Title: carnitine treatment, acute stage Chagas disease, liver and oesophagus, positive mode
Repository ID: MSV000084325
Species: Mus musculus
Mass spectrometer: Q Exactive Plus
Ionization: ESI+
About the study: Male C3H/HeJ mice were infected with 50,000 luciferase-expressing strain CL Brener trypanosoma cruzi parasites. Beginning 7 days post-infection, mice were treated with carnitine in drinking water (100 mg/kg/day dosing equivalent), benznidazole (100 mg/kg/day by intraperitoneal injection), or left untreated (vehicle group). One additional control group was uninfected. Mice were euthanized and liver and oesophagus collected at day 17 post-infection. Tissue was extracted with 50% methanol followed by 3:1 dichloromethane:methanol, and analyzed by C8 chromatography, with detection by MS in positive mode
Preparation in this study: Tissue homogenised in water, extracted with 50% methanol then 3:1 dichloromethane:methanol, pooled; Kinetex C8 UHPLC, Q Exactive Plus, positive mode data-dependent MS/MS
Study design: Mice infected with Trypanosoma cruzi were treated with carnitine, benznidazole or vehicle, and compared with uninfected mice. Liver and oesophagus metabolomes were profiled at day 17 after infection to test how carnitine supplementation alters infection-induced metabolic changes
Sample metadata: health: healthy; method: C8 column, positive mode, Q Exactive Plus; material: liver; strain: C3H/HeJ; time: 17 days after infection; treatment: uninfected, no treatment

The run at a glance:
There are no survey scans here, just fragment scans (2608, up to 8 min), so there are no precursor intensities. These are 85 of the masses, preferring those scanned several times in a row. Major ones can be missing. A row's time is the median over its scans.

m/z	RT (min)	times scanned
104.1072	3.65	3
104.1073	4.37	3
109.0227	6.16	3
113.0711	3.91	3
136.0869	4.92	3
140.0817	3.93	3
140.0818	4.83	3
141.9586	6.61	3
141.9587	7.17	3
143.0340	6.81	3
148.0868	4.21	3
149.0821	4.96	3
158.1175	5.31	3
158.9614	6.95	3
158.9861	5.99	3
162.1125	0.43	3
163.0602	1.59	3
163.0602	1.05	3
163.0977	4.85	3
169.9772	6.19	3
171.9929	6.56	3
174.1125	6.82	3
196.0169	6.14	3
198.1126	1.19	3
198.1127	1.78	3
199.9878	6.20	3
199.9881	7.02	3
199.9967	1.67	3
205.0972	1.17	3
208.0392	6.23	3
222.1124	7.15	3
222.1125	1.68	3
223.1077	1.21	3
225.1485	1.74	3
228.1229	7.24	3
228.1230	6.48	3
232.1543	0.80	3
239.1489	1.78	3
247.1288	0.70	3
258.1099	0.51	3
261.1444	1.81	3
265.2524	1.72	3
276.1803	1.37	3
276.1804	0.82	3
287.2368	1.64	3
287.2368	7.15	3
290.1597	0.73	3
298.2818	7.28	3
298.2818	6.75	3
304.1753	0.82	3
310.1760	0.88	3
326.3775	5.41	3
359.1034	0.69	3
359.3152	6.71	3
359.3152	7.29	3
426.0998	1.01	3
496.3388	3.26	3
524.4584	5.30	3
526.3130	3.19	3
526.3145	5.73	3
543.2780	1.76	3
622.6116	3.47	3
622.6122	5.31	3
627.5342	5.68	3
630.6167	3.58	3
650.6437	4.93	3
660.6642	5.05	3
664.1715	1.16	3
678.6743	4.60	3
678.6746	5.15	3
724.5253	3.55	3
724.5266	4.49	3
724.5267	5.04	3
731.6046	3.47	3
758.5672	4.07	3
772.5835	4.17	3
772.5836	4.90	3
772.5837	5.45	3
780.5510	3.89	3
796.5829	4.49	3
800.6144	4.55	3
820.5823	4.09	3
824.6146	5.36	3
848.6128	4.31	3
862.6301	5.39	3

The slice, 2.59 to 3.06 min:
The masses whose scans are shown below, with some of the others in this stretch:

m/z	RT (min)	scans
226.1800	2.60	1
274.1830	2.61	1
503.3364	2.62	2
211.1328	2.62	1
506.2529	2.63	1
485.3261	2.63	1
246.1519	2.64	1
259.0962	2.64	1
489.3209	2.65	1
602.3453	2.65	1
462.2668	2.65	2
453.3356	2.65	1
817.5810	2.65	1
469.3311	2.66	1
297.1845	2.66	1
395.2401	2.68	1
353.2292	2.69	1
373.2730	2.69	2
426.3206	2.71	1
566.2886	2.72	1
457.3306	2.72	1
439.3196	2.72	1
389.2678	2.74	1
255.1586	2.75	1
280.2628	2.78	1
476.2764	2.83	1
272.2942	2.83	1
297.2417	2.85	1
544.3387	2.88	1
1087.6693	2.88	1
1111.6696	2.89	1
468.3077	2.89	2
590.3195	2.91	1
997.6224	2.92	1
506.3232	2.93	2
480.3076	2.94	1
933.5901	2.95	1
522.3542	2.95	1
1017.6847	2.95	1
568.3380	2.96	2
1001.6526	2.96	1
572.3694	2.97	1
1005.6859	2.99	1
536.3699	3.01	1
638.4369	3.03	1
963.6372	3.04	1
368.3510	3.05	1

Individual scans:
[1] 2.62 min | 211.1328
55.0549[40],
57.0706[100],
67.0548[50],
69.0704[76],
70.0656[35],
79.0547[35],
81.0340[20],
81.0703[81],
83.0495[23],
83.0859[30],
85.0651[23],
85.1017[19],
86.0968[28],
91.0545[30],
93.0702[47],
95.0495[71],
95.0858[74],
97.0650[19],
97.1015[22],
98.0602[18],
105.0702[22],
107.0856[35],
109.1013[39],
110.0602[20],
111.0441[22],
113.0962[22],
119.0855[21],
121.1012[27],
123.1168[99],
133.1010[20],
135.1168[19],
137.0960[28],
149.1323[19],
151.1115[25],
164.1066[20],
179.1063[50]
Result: Neutral losses: CH4O to 179.1063, C2H4O2 to 151.1115. Fragments with one fitting formula: 149.1323 C11H17+, 135.1168 C10H15+, 133.1010 C10H13+, 123.1168 C9H15+, 121.1012 C9H13+, 119.0855 C9H11+, 109.1013 C8H13+, 107.0856 C8H11+, 105.0702 C8H9+, 97.1015 C7H13+, 97.0650 C6H9O+, 95.0858 C7H11+, 95.0495 C6H7O+, 93.0702 C7H9+, 91.0545 C7H7+, 86.0968 C5H12N+, 85.1017 C6H13+, 85.0651 C5H9O+, 83.0859 C6H11+, 83.0495 C5H7O+, 81.0703 C6H9+, 81.0340 C5H5O+, 79.0547 C6H7+, 69.0704 C5H9+, 67.0548 C5H7+, 57.0706 C4H9+, 55.0549 C4H7+. Often a marker: 91.0545 (benzyl or tropylium), 86.0968 (leucine or isoleucine immonium); isomers are possible.

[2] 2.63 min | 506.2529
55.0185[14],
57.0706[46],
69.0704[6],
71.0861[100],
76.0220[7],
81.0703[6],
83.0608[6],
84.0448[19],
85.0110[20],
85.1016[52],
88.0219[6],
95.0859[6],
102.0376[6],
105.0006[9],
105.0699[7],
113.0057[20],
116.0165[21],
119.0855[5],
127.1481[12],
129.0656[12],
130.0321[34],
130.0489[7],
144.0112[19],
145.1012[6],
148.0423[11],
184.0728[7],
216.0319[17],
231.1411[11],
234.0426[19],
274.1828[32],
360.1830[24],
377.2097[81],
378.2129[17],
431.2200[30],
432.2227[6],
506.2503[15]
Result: Tentative formulas, best first: C22H40N3O8S+ 0.10. Fragments with one fitting formula: 145.1012 C11H13+, 129.0656 C5H9N2O2+, 127.1481 C9H19+, 119.0855 C9H11+, 105.0699 C8H9+, 95.0859 C7H11+, 85.1016 C6H13+, 84.0448 C4H6NO+, 83.0608 C4H7N2+, 81.0703 C6H9+, 71.0861 C5H11+, 69.0704 C5H9+, 57.0706 C4H9+, 55.0185 C3H3O+. Often a marker: 84.0448 (glutamate or glutamine fragment); isomers are possible.

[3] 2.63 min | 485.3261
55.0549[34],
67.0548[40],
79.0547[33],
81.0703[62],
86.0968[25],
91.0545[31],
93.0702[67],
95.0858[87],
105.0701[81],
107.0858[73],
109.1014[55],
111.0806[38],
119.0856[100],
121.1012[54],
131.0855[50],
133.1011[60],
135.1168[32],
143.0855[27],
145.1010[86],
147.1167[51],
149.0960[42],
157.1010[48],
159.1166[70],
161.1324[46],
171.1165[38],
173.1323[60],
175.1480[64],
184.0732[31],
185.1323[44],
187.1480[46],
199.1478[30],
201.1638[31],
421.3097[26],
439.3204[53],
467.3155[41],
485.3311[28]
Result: Neutral losses: H2O to 467.3155. Fragments with one fitting formula: 173.1323 C13H17+, 171.1165 C13H15+, 161.1324 C12H17+, 159.1166 C12H15+, 157.1010 C12H13+, 147.1167 C11H15+, 145.1010 C11H13+, 143.0855 C11H11+, 135.1168 C10H15+, 133.1011 C10H13+, 131.0855 C10H11+, 121.1012 C9H13+, 119.0856 C9H11+, 111.0806 C7H11O+, 109.1014 C8H13+, 107.0858 C8H11+, 105.0701 C8H9+, 95.0858 C7H11+, 93.0702 C7H9+, 91.0545 C7H7+, 86.0968 C5H12N+, 81.0703 C6H9+, 79.0547 C6H7+, 67.0548 C5H7+, 55.0549 C4H7+. Often a marker: 91.0545 (benzyl or tropylium); isomers are possible.

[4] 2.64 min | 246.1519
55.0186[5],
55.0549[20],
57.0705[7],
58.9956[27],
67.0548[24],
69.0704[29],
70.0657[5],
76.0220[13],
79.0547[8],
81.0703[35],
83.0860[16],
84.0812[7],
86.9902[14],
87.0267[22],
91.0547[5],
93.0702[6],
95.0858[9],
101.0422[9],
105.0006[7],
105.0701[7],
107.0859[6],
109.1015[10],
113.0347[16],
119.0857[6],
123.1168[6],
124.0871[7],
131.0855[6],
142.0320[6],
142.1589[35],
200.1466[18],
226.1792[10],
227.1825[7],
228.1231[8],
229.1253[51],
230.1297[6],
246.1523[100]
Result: [M+H]+ of C12H23NO2S; best candidate, uncertain: 2-octyl-1,3-thiazolidine-4-carboxylic acid, CCCCCCCCC1NC(C(=O)O)CS1. Likely class: Carboxylic acids and derivatives.
Peaks: 55.0186 C3H3O+ | 55.0549 C4H7+ | 57.0705 C4H9+ | 58.9956 C2H3S+ | 67.0548 C5H7+ | 69.0704 C5H9+ | 70.0657 C4H8N+ | 76.0220 C2H6NS+ | 79.0547 C6H7+ | 81.0703 C6H9+ | 83.0860 C6H11+ | 84.0812 C5H10N+ | 86.9902 C3H3OS+ | 87.0267 C4H7S+ | 91.0547 C7H7+ | 93.0702 C7H9+ | 95.0858 C7H11+ | 101.0422 C5H9S+ | 105.0006 C3H5O2S+ | 105.0701 C8H9+ | 107.0859 C8H11+ | 109.1015 C8H13+ | 119.0857 C9H11+ | 123.1168 C9H15+ | 131.0855 C10H11+ | 142.1589 C9H20N+ | 200.1466 C11H22NS+ loss of CH2O2 | 229.1253 C12H21O2S+ loss of NH3 | 246.1523 C12H24NO2S+ precursor
Candidates for C12H23NO2S [M+H]+, with the chance of each: 2-octyl-1,3-thiazolidine-4-carboxylic acid, CCCCCCCCC1NC(C(=O)O)CS1: 0.60 | other: 0.40

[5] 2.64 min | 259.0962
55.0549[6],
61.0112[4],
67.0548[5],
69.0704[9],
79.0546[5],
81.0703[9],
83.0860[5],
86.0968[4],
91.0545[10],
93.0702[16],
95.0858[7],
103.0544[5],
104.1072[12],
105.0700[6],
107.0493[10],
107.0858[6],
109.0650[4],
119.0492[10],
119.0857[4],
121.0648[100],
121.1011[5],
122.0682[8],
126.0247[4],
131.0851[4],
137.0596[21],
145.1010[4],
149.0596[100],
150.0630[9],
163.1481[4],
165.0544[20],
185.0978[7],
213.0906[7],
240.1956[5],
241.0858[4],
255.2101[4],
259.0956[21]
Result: Composition C15H15O4+; not identified further. Likely class: Stilbenes.
Peaks: 55.0549 C4H7+ | 67.0548 C5H7+ | 69.0704 C5H9+ | 79.0546 C6H7+ | 81.0703 C6H9+ | 91.0545 C7H7+ | 93.0702 C7H9+ | 95.0858 C7H11+ | 103.0544 C8H7+ | 105.0700 C8H9+ | 107.0493 C7H7O+ | 107.0858 C8H11+ | 109.0650 C7H9O+ | 119.0492 C8H7O+ | 119.0857 C9H11+ | 121.0648 C8H9O+ | 137.0596 C8H9O2+ | 145.1010 C11H13+ | 149.0596 C9H9O2+ | 165.0544 C9H9O3+ loss of C6H6O | 213.0906 C14H13O2+ loss of CH2O2 | 259.0956 C15H15O4+ precursor

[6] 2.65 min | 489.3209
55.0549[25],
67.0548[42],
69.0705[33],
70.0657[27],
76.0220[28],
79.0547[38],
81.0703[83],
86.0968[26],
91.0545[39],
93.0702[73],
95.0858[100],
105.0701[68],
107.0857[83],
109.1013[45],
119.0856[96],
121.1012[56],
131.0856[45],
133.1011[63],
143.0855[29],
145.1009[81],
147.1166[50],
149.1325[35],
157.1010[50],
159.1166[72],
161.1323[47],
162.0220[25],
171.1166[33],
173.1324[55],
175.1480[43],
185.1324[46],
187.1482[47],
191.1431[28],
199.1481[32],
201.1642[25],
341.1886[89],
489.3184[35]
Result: Fragments with one fitting formula: 173.1324 C13H17+, 171.1166 C13H15+, 161.1323 C12H17+, 159.1166 C12H15+, 157.1010 C12H13+, 149.1325 C11H17+, 147.1166 C11H15+, 145.1009 C11H13+, 143.0855 C11H11+, 133.1011 C10H13+, 131.0856 C10H11+, 121.1012 C9H13+, 119.0856 C9H11+, 109.1013 C8H13+, 107.0857 C8H11+, 105.0701 C8H9+, 95.0858 C7H11+, 93.0702 C7H9+, 91.0545 C7H7+, 86.0968 C5H12N+, 81.0703 C6H9+, 79.0547 C6H7+, 70.0657 C4H8N+, 69.0705 C5H9+, 67.0548 C5H7+, 55.0549 C4H7+. Often a marker: 91.0545 (benzyl or tropylium), 86.0968 (leucine or isoleucine immonium), 70.0657 (proline immonium); isomers are possible.

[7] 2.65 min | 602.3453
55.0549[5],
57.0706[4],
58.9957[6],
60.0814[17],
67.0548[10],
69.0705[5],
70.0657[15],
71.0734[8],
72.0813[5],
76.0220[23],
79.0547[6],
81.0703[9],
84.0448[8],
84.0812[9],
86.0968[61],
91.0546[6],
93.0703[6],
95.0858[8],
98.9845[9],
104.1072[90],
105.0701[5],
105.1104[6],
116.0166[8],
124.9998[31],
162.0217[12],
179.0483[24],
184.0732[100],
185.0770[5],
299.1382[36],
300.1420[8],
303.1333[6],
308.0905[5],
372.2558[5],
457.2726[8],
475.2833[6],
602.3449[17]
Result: A weak lead: PC 22:4;O, C30H52NO9P, [M+H]+.
Peaks: 55.0549 C4H7+ | 57.0706 C4H9+ | 60.0814 C3H10N+ | 67.0548 C5H7+ | 69.0705 C5H9+ | 70.0657 C4H8N+ | 72.0813 C4H10N+ | 79.0547 C6H7+ | 81.0703 C6H9+ | 84.0448 C4H6NO+ | 84.0812 C5H10N+ | 86.0968 C5H12N+ | 91.0546 C7H7+ | 93.0703 C7H9+ | 95.0858 C7H11+ | 98.9845 H4O4P+ | 104.1072 C5H14NO+ | 105.0701 C8H9+ | 124.9998 C2H6O4P+ | 184.0732 C5H15NO4P+ | 299.1382 C14H21NO6+• | 308.0905 C11H19NO7P+ | 372.2558 C23H34NO3+ | 457.2726 C24H42O6P+ | 475.2833 C24H44O7P+ | 602.3449 C30H53NO9P+ precursor

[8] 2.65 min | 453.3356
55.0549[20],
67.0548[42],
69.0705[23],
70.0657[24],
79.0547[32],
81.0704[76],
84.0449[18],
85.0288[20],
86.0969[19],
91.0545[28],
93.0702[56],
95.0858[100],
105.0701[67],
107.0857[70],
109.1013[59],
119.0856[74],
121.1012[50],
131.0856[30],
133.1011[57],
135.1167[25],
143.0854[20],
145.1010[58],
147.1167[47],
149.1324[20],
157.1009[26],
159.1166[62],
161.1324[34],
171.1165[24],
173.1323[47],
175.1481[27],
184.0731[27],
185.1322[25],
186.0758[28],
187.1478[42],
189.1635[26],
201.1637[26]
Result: Formula only (level 4): ion C30H45O3+; adduct uncertain.
Peaks: 55.0549 C4H7+ | 67.0548 C5H7+ | 69.0705 C5H9+ | 79.0547 C6H7+ | 81.0704 C6H9+ | 85.0288 C4H5O2+ | 91.0545 C7H7+ | 93.0702 C7H9+ | 95.0858 C7H11+ | 105.0701 C8H9+ | 107.0857 C8H11+ | 109.1013 C8H13+ | 119.0856 C9H11+ | 121.1012 C9H13+ | 131.0856 C10H11+ | 133.1011 C10H13+ | 135.1167 C10H15+ | 143.0854 C11H11+ | 145.1010 C11H13+ | 147.1167 C11H15+ | 149.1324 C11H17+ | 157.1009 C12H13+ | 159.1166 C12H15+ | 161.1324 C12H17+ | 171.1165 C13H15+ | 173.1323 C13H17+ | 175.1481 C13H19+ | 185.1322 C14H17+ | 187.1478 C14H19+ | 189.1635 C14H21+ | 201.1637 C15H21+

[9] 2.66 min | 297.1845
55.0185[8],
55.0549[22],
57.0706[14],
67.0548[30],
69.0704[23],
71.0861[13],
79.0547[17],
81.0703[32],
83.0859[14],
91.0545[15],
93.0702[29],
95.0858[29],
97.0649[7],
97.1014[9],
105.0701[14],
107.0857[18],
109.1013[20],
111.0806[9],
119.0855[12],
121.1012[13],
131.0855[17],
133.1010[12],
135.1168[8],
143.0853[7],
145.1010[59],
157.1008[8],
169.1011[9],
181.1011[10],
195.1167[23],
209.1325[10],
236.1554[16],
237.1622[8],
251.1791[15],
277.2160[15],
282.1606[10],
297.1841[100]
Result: Formula only (level 4): ion C20H25O2+; adduct uncertain.
Peaks: 55.0185 C3H3O+ | 55.0549 C4H7+ | 57.0706 C4H9+ | 67.0548 C5H7+ | 69.0704 C5H9+ | 71.0861 C5H11+ | 79.0547 C6H7+ | 81.0703 C6H9+ | 83.0859 C6H11+ | 91.0545 C7H7+ | 93.0702 C7H9+ | 95.0858 C7H11+ | 97.0649 C6H9O+ | 97.1014 C7H13+ | 105.0701 C8H9+ | 107.0857 C8H11+ | 109.1013 C8H13+ | 111.0806 C7H11O+ | 119.0855 C9H11+ | 121.1012 C9H13+ | 131.0855 C10H11+ | 133.1010 C10H13+ | 135.1168 C10H15+ | 143.0853 C11H11+ | 145.1010 C11H13+ | 157.1008 C12H13+ | 169.1011 C13H13+ | 181.1011 C14H13+ | 195.1167 C15H15+ | 209.1325 C16H17+ loss of C4H8O2 | 236.1554 C18H20+• | 251.1791 C19H23+ loss of CH2O2 | 282.1606 C19H22O2+• | 297.1841 C20H25O2+ precursor

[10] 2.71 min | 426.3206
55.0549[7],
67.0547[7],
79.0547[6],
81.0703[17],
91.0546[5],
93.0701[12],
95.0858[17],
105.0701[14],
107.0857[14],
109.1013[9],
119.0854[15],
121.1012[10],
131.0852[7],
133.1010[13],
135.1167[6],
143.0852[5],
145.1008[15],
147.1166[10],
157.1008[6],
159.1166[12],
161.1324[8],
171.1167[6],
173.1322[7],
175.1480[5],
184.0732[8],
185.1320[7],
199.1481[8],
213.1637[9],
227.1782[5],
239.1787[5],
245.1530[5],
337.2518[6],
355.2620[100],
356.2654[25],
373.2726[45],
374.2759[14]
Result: C24H40O5, seen as [M+NH4]+. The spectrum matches cholic acid, CC(CCC(=O)O)C1CCC2C3C(O)CC4CC(O)CCC4(C)C3CC(O)C12C (MSI level 2). Class: Lipids and lipid-like molecules > Steroids and steroid derivatives.
Peaks: 55.0549 C4H7+ | 67.0547 C5H7+ | 79.0547 C6H7+ | 81.0703 C6H9+ | 91.0546 C7H7+ | 93.0701 C7H9+ | 95.0858 C7H11+ | 105.0701 C8H9+ | 107.0857 C8H11+ | 109.1013 C8H13+ | 119.0854 C9H11+ | 121.1012 C9H13+ | 131.0852 C10H11+ | 133.1010 C10H13+ | 135.1167 C10H15+ | 143.0852 C11H11+ | 145.1008 C11H13+ | 147.1166 C11H15+ | 157.1008 C12H13+ | 159.1166 C12H15+ | 161.1324 C12H17+ | 171.1167 C13H15+ | 173.1322 C13H17+ | 185.1320 C14H17+ | 199.1481 C15H19+ | 213.1637 C16H21+ | 337.2518 C24H33O+ | 355.2620 C24H35O2+ | 373.2726 C24H37O3+ loss of 2 H2O + NH3

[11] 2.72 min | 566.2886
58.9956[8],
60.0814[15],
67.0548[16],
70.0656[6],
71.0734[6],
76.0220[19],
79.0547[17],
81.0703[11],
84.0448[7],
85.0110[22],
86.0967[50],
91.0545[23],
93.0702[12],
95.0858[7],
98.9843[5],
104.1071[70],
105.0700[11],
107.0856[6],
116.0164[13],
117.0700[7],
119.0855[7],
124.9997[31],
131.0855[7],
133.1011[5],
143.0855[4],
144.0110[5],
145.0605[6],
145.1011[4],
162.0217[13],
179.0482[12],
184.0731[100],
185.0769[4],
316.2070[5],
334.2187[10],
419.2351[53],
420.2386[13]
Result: Tentative formulas, best first: C28H44N3O7S+ 0.12. Fragments with one fitting formula: 145.0605 C5H9N2O3+, 133.1011 C10H13+, 131.0855 C10H11+, 119.0855 C9H11+, 117.0700 C9H9+, 107.0856 C8H11+, 105.0700 C8H9+, 104.1071 C5H14NO+, 95.0858 C7H11+, 93.0702 C7H9+, 91.0545 C7H7+, 86.0967 C5H12N+, 84.0448 C4H6NO+, 81.0703 C6H9+, 79.0547 C6H7+, 70.0656 C4H8N+, 67.0548 C5H7+, 60.0814 C3H10N+. Often a marker: 104.1071 (choline), 91.0545 (benzyl or tropylium); isomers are possible.

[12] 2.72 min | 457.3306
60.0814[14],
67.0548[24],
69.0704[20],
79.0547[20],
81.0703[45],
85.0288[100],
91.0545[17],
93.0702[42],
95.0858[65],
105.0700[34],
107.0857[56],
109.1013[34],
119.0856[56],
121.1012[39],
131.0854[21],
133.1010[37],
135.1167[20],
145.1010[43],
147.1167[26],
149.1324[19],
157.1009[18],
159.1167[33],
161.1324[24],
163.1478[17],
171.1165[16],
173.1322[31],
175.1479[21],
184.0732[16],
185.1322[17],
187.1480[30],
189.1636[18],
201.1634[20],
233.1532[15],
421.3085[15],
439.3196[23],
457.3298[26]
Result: Composition C29H45O4+; not identified further.
Peaks: 67.0548 C5H7+ | 69.0704 C5H9+ | 79.0547 C6H7+ | 81.0703 C6H9+ | 85.0288 C4H5O2+ | 91.0545 C7H7+ | 93.0702 C7H9+ | 95.0858 C7H11+ | 105.0700 C8H9+ | 107.0857 C8H11+ | 109.1013 C8H13+ | 119.0856 C9H11+ | 121.1012 C9H13+ | 131.0854 C10H11+ | 133.1010 C10H13+ | 135.1167 C10H15+ | 145.1010 C11H13+ | 147.1167 C11H15+ | 149.1324 C11H17+ | 157.1009 C12H13+ | 159.1167 C12H15+ | 161.1324 C12H17+ | 163.1478 C12H19+ | 171.1165 C13H15+ | 173.1322 C13H17+ | 175.1479 C13H19+ | 185.1322 C14H17+ | 187.1480 C14H19+ | 189.1636 C14H21+ | 201.1634 C15H21+ | 233.1532 C15H21O2+ | 439.3196 C29H43O3+ loss of H2O | 457.3298 C29H45O4+ precursor

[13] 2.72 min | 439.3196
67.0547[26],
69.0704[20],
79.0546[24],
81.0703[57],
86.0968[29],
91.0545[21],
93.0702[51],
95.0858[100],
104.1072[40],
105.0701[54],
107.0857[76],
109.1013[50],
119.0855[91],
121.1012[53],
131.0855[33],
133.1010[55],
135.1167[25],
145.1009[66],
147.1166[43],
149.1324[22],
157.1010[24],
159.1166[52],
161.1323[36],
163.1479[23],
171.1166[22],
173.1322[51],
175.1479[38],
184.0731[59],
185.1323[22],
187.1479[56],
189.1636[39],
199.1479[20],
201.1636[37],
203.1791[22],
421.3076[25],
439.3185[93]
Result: Fragments with one fitting formula: 173.1322 C13H17+, 171.1166 C13H15+, 163.1479 C12H19+, 161.1323 C12H17+, 159.1166 C12H15+, 157.1010 C12H13+, 149.1324 C11H17+, 147.1166 C11H15+, 145.1009 C11H13+, 135.1167 C10H15+, 133.1010 C10H13+, 131.0855 C10H11+, 121.1012 C9H13+, 119.0855 C9H11+, 109.1013 C8H13+, 107.0857 C8H11+, 105.0701 C8H9+, 104.1072 C5H14NO+, 95.0858 C7H11+, 93.0702 C7H9+, 91.0545 C7H7+, 86.0968 C5H12N+, 81.0703 C6H9+, 79.0546 C6H7+, 69.0704 C5H9+, 67.0547 C5H7+. Often a marker: 104.1072 (choline), 91.0545 (benzyl or tropylium); isomers are possible.

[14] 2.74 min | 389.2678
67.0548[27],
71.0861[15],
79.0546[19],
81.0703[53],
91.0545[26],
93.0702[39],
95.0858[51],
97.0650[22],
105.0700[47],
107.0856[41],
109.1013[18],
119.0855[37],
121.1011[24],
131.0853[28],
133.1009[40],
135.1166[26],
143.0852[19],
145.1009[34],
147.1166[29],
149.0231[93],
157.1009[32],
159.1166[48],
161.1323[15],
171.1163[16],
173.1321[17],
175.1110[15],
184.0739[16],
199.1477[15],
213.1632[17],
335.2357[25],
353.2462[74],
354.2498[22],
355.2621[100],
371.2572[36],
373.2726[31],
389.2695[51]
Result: Composition C24H37O4+; not identified further. Likely class: Steroids and steroid derivatives.
Peaks: 67.0548 C5H7+ | 71.0861 C5H11+ | 79.0546 C6H7+ | 81.0703 C6H9+ | 91.0545 C7H7+ | 93.0702 C7H9+ | 95.0858 C7H11+ | 97.0650 C6H9O+ | 105.0700 C8H9+ | 107.0856 C8H11+ | 109.1013 C8H13+ | 119.0855 C9H11+ | 121.1011 C9H13+ | 131.0853 C10H11+ | 133.1009 C10H13+ | 135.1166 C10H15+ | 143.0852 C11H11+ | 145.1009 C11H13+ | 147.1166 C11H15+ | 149.0231 C8H5O3+ | 157.1009 C12H13+ | 159.1166 C12H15+ | 161.1323 C12H17+ | 171.1163 C13H15+ | 173.1321 C13H17+ | 199.1477 C15H19+ | 213.1632 C16H21+ | 371.2572 C24H35O3+ loss of H2O | 389.2695 C24H37O4+ precursor

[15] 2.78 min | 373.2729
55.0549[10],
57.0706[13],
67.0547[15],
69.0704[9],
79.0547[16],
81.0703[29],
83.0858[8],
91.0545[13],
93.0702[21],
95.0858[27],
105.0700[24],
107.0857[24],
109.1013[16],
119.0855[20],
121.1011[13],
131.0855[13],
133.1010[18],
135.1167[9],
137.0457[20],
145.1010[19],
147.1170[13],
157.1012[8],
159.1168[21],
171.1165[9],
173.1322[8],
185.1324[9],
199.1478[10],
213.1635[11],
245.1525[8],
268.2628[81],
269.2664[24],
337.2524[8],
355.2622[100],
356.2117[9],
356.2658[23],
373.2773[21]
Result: Comes out with scan 10, and together they fit one molecule, C24H40O5, as [M+NH4]+ there and [M+H-2H2O]+ here. The ion is then C24H37O3+.
Peaks: 55.0549 C4H7+ | 57.0706 C4H9+ | 67.0547 C5H7+ | 69.0704 C5H9+ | 79.0547 C6H7+ | 81.0703 C6H9+ | 83.0858 C6H11+ | 91.0545 C7H7+ | 93.0702 C7H9+ | 95.0858 C7H11+ | 105.0700 C8H9+ | 107.0857 C8H11+ | 109.1013 C8H13+ | 119.0855 C9H11+ | 121.1011 C9H13+ | 131.0855 C10H11+ | 133.1010 C10H13+ | 135.1167 C10H15+ | 145.1010 C11H13+ | 147.1170 C11H15+ | 157.1012 C12H13+ | 159.1168 C12H15+ | 171.1165 C13H15+ | 173.1322 C13H17+ | 185.1324 C14H17+ | 199.1478 C15H19+ | 213.1635 C16H21+ | 337.2524 C24H33O+ loss of 2 H2O | 355.2622 C24H35O2+ loss of H2O | 373.2773 C24H37O3+ precursor

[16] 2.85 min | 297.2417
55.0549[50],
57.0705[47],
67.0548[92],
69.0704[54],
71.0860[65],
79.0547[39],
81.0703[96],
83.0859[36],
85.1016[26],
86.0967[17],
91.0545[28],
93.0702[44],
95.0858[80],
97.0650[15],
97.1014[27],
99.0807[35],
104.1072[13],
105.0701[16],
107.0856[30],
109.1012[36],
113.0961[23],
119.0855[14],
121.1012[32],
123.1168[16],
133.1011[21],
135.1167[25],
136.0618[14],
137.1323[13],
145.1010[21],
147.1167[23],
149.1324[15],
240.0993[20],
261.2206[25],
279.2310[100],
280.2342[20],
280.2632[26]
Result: C18H34O4, seen as [M+H-H2O]+: FA 18:1;O2. (fatty acid).
Peaks: 55.0549 C4H7+ | 57.0705 C4H9+ | 67.0548 C5H7+ | 69.0704 C5H9+ | 71.0860 C5H11+ | 79.0547 C6H7+ | 81.0703 C6H9+ | 83.0859 C6H11+ | 85.1016 C6H13+ | 91.0545 C7H7+ | 93.0702 C7H9+ | 95.0858 C7H11+ | 97.1014 C7H13+ | 99.0807 C6H11O+ | 105.0701 C8H9+ | 107.0856 C8H11+ | 109.1012 C8H13+ | 113.0961 C7H13O+ | 119.0855 C9H11+ | 121.1012 C9H13+ | 123.1168 C9H15+ | 133.1011 C10H13+ | 135.1167 C10H15+ | 137.1323 C10H17+ | 145.1010 C11H13+ | 147.1167 C11H15+ | 149.1324 C11H17+ | 261.2206 C18H29O+ loss of 2 H2O | 279.2310 C18H31O2+ loss of H2O

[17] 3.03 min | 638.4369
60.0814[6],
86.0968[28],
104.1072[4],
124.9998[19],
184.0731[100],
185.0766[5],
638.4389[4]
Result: Composition C32H65NO9P+; not identified further. Likely class: Glycerophospholipids.
Peaks: 60.0814 C3H10N+ | 86.0968 C5H12N+ | 104.1072 C5H14NO+ | 124.9998 C2H6O4P+ | 184.0731 C5H15NO4P+ | 638.4389 C32H65NO9P+ precursor

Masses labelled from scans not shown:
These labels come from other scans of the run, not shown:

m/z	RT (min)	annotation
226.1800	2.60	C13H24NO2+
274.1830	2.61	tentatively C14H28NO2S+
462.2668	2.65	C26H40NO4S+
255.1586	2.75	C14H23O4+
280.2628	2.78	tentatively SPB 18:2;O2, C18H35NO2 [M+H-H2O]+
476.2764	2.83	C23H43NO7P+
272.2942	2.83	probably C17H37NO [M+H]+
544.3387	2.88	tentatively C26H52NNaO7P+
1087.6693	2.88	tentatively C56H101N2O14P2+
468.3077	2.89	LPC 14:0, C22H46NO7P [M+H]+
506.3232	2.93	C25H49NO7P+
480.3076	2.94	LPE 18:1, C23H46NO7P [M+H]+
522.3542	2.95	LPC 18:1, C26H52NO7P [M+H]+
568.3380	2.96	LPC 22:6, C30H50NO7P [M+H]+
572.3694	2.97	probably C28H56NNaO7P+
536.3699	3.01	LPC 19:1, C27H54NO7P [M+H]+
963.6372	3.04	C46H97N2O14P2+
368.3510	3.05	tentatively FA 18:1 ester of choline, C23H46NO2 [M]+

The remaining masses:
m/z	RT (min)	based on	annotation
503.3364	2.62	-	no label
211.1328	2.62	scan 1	no label
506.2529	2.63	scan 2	no label
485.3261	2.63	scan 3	no label
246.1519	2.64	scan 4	tentatively 2-octyl-1,3-thiazolidine-4-carboxylic acid, C12H23NO2S [M+H]+
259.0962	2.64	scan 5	C15H15O4+
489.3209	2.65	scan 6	no label
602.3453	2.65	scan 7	tentatively PC 22:4;O, C30H52NO9P [M+H]+
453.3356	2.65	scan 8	C30H45O3+
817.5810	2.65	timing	probably [2M+H]+ of the molecule that gives 426.3206 (putatively cholic acid)
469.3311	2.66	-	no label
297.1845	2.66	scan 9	C20H25O2+
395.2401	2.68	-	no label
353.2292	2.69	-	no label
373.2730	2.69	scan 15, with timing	probably [M+H-2H2O]+ of the molecule that gives 426.3206 (putatively cholic acid)
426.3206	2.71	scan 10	putatively cholic acid, C24H40O5 [M+NH4]+
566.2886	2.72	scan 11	no label
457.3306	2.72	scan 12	C29H45O4+
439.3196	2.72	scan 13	no label
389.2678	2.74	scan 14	C24H37O4+
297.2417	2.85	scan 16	putatively FA 18:1;O2, C18H34O4 [M+H-H2O]+
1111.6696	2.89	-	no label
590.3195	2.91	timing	probably [M+Na]+ of the molecule that gives 568.3380 (LPC 22:6)
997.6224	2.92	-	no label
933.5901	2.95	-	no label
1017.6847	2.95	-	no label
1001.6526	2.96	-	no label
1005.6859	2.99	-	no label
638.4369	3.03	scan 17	C32H65NO9P+

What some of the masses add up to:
- At 2.71 min, 3 masses probably come from one molecule, putatively cholic acid (C24H40O5): 426.3206 [M+NH4]+, 373.2730 [M+H-2H2O]+ and 817.5810 [2M+H]+.
- At 2.96 min, 2 masses probably come from one molecule, LPC 22:6 (C30H50NO7P): 568.3380 [M+H]+ and 590.3195 [M+Na]+.